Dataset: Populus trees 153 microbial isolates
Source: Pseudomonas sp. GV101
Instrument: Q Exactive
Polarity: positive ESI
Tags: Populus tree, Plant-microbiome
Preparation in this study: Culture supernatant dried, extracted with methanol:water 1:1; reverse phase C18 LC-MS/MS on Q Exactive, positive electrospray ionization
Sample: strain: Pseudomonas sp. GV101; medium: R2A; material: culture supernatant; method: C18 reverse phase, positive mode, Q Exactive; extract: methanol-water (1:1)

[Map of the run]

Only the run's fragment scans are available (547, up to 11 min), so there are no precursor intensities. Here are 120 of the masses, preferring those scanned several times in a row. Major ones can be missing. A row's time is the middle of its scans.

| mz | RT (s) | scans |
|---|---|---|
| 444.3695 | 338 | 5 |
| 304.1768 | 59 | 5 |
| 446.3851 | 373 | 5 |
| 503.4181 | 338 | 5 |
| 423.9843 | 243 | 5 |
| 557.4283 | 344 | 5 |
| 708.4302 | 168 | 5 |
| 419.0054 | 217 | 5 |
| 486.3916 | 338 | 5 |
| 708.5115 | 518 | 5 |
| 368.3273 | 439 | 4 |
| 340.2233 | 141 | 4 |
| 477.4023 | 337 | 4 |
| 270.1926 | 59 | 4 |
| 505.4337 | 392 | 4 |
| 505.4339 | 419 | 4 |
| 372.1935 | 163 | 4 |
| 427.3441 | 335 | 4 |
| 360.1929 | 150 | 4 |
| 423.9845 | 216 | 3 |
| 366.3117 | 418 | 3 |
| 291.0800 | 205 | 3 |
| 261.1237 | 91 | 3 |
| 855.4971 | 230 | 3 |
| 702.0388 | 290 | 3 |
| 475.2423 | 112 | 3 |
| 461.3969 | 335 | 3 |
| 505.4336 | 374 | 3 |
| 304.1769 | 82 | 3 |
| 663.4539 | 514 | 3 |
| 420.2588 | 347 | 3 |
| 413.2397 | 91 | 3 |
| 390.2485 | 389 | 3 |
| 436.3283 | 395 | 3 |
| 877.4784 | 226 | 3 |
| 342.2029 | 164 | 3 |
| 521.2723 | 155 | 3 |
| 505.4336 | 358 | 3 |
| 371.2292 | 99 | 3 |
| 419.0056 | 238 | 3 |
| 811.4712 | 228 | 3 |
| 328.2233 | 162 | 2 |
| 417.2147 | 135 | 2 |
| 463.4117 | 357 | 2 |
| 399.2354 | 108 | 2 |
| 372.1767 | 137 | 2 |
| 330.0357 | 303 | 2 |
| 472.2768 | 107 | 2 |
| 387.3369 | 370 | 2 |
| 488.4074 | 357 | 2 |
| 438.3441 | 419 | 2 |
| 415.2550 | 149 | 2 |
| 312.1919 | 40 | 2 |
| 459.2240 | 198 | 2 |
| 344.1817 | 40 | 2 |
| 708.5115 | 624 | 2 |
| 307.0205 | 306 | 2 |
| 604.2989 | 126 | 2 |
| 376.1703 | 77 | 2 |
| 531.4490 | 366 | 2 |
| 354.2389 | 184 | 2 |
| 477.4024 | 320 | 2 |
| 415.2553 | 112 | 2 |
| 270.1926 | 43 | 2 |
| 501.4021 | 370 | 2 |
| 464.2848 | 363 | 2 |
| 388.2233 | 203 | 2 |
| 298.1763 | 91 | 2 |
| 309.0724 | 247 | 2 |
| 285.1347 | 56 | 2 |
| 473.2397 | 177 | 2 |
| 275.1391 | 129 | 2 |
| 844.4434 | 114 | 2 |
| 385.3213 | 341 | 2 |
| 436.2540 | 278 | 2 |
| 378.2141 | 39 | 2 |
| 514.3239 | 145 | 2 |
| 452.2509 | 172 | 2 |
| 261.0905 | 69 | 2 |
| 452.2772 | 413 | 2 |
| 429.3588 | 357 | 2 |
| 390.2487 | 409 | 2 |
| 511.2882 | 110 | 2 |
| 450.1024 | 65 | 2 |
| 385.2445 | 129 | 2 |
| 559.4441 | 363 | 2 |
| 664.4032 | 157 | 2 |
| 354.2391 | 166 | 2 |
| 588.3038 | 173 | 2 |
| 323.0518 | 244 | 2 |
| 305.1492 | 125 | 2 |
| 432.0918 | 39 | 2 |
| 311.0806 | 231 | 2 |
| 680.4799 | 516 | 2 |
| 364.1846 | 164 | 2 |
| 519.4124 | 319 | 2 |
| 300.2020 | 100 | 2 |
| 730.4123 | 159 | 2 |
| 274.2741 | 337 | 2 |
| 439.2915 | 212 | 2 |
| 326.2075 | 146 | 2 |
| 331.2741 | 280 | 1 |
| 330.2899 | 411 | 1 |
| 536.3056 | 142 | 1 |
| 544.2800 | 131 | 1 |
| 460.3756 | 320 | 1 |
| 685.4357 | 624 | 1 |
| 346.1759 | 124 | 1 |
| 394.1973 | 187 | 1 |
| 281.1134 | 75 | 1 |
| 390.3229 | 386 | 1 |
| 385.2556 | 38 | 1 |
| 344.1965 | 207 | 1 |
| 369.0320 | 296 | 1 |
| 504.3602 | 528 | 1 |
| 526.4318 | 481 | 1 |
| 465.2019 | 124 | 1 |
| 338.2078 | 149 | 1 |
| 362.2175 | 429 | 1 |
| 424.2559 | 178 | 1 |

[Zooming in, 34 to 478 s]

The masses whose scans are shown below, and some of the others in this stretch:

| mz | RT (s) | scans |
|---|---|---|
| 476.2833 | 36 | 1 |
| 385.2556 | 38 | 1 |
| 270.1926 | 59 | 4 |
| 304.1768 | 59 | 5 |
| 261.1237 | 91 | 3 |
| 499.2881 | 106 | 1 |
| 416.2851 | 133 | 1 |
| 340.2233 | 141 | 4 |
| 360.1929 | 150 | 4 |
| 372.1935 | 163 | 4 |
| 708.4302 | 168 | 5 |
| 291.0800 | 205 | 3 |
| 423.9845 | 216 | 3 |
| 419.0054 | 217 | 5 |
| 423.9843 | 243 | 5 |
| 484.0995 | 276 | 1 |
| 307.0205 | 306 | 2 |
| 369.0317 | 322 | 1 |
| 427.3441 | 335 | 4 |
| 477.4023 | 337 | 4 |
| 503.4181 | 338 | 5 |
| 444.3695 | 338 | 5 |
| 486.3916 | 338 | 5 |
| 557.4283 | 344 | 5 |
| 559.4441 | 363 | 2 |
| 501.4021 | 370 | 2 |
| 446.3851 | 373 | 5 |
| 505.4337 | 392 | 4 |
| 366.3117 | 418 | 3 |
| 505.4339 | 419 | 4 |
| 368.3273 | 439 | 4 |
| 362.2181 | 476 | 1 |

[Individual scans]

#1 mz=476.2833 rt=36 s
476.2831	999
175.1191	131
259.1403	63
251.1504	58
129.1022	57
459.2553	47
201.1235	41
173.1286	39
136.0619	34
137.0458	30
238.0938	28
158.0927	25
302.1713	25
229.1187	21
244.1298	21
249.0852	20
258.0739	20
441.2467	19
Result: Ion formula probably C19H38N7O7+. Estimated probability 0.67.
Peak assignments:
  476.2831 = C19H38N7O7+ precursor
  459.2553 = C19H35N6O7+
  441.2467 = C19H33N6O6+
  302.1713 = C13H24N3O5+
  259.1403 = C10H19N4O4+
  258.0739 = C10H8N7O2+
  251.1504 = C12H19N4O2+
  238.0938 = C9H12N5O3+
  229.1187 = C10H17N2O4+
  201.1235 = C9H17N2O3+
  175.1191 = C6H15N4O2+
  173.1286 = C8H17N2O2+
  158.0927 = C6H12N3O2+
  137.0458 = C5H5N4O+
  136.0619 = C5H6N5+
  129.1022 = C6H13N2O+

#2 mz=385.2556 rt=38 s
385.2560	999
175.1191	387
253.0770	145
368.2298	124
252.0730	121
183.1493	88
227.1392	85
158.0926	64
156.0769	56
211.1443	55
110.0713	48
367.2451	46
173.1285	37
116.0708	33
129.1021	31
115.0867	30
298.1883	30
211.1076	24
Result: C17H33N6O4+; most likely C17H32N6O4 as [M+H]+. No structure assigned. Estimated probability 0.96. Likely class: Polypeptides.
Peak assignments:
  385.2560 = C17H33N6O4+ precursor
  368.2298 = C17H30N5O4+
  367.2451 = C17H31N6O3+
  298.1883 = C13H24N5O3+
  227.1392 = C11H19N2O3+
  211.1443 = C11H19N2O2+
  211.1076 = C10H15N2O3+
  183.1493 = C10H19N2O+
  175.1191 = C6H15N4O2+
  173.1285 = C8H17N2O2+
  158.0926 = C6H12N3O2+
  156.0769 = C6H10N3O2+
  129.1021 = C6H13N2O+
  116.0708 = C5H10NO2+
  115.0867 = C5H11N2O+
  110.0713 = C5H8N3+

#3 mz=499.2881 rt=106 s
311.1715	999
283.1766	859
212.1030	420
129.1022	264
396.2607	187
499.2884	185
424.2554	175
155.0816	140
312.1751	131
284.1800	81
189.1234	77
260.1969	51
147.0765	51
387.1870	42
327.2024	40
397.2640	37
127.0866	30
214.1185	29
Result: C22H39N6O7+; most likely C22H38N6O7 as [M+H]+. No structure assigned. Estimated probability 0.99. Likely class: Polypeptides.
Peak assignments:
  499.2884 = C22H39N6O7+ precursor
  424.2554 = C20H34N5O5+
  396.2607 = C19H34N5O4+
  387.1870 = C16H27N4O7+
  311.1715 = C14H23N4O4+
  283.1766 = C13H23N4O3+
  260.1969 = C12H26N3O3+
  212.1030 = C9H14N3O3+
  189.1234 = C8H17N2O3+
  155.0816 = C7H11N2O2+
  147.0765 = C5H11N2O3+
  129.1022 = C6H13N2O+

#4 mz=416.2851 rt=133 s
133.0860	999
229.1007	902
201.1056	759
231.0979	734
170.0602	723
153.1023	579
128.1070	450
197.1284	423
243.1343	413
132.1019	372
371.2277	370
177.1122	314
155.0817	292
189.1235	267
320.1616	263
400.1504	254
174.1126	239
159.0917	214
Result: Ion formula probably C18H42NO9+. A better scan would help confirm this. Some main peaks are unassigned, so the spectrum may be mixed.

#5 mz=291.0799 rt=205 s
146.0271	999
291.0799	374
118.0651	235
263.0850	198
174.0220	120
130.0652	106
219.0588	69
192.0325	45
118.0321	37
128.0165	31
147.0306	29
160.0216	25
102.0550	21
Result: Ion formula probably C14H15N2O3S+. Estimated probability 0.69.
Peak assignments:
  291.0799 = C14H15N2O3S+ precursor
  263.0850 = C13H15N2O2S+
  219.0588 = C11H11N2OS+
  174.0220 = C6H8NO3S+
  146.0271 = C5H8NO2S+
  130.0652 = C9H8N+
  118.0651 = C8H8N+

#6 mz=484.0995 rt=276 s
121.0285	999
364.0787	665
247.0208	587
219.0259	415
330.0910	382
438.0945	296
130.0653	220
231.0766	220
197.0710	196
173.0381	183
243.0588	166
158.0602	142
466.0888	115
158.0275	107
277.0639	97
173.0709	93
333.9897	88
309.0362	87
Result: C23H22N3O5S2+; most likely C23H21N3O5S2 as [M+H]+. No structure assigned. Estimated probability 0.96.
Peak assignments:
  466.0888 = C23H20N3O4S2+
  438.0945 = C22H20N3O3S2+
  364.0787 = C16H18N3O3S2+
  330.0910 = C16H16N3O3S+
  277.0639 = C13H13N2O3S+
  243.0588 = C13H11N2OS+
  231.0766 = C12H11N2O3+
  197.0710 = C12H9N2O+
  173.0709 = C10H9N2O+
  158.0602 = C10H8NO+
  158.0275 = C6H8NO2S+
  130.0653 = C9H8N+
  121.0285 = C7H5O2+

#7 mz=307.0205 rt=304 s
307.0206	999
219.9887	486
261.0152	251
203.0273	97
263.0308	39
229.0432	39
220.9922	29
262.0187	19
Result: Composition C13H11N2O3S2+; not identified further. Estimated probability 1.00. Likely class: Carboxylic acids and derivatives.
Peak assignments:
  307.0206 = C13H11N2O3S2+ precursor
  263.0308 = C12H11N2OS2+
  261.0152 = C12H9N2OS2+
  229.0432 = C12H9N2OS+
  219.9887 = C10H6NOS2+
  203.0273 = C10H7N2OS+

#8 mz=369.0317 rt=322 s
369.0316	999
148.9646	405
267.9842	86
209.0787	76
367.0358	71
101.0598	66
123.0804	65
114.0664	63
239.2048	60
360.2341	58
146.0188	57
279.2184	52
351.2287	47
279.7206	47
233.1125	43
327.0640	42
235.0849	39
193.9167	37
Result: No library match. Formula: undetermined. Small ions: 123.0804 C8H11O+, 114.0664 C4H8N3O+, 101.0598 C5H9O2+.

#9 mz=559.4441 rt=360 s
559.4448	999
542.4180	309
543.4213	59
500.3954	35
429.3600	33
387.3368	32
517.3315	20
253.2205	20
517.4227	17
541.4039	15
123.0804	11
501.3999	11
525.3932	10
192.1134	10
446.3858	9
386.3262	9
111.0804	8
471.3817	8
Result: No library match. Candidate ion formulas, none certain: C29H59N4O6+, score 0.27. Neutral losses: NH3 to 542.4180.

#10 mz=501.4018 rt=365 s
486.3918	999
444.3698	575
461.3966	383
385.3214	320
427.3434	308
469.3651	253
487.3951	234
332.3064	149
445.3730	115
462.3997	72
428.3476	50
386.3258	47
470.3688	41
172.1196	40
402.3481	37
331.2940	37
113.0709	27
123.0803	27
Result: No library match. Candidate ion formulas, none certain: C26H53N4O5+, score 0.15.

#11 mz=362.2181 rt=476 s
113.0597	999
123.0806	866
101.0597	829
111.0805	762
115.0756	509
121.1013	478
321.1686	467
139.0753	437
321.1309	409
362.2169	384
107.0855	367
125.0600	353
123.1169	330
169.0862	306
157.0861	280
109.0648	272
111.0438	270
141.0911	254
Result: Ion formula probably C17H32NO7+. Estimated probability 0.76.
Peak assignments:
  362.2169 = C17H32NO7+ precursor
  169.0862 = C9H13O3+
  157.0861 = C8H13O3+
  141.0911 = C8H13O2+
  139.0753 = C8H11O2+
  125.0600 = C7H9O2+
  123.1169 = C9H15+
  123.0806 = C8H11O+
  121.1013 = C9H13+
  115.0756 = C6H11O2+
  113.0597 = C6H9O2+
  111.0805 = C7H11O+
  111.0438 = C6H7O2+
  109.0648 = C7H9O+
  107.0855 = C8H11+
  101.0597 = C5H9O2+

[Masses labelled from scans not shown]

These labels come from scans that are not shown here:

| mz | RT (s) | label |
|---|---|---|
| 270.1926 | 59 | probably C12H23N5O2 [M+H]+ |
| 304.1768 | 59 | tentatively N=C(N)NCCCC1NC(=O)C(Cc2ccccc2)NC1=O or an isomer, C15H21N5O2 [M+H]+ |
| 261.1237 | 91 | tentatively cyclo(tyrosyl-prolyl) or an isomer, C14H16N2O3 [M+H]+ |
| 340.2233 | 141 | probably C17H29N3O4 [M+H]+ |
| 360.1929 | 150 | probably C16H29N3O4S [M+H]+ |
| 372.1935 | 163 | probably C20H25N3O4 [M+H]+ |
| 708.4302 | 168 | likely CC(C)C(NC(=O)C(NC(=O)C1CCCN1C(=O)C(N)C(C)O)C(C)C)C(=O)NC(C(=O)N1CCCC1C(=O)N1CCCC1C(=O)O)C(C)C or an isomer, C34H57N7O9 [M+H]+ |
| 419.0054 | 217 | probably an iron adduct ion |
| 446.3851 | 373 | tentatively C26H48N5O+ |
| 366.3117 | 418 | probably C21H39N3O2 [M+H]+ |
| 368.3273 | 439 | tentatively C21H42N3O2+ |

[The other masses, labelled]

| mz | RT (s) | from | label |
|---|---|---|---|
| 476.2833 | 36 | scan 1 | tentatively C19H38N7O7+ |
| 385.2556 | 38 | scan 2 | probably C17H32N6O4 [M+H]+ |
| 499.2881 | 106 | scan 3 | probably C22H38N6O7 [M+H]+ |
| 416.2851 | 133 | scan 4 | tentatively C18H42NO9+ (the spectrum may be mixed) |
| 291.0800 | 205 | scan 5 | tentatively C14H15N2O3S+ |
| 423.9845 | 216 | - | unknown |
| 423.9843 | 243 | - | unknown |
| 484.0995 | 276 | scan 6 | probably C23H21N3O5S2 [M+H]+ |
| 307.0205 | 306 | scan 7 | C13H11N2O3S2+ |
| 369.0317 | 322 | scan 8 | unknown |
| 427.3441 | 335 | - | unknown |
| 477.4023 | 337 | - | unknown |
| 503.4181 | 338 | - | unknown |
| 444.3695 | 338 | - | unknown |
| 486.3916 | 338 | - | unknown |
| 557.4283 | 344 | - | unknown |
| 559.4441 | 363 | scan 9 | unknown |
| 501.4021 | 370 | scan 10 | unknown |
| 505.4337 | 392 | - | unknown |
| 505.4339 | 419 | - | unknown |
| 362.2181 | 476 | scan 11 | tentatively C17H32NO7+ |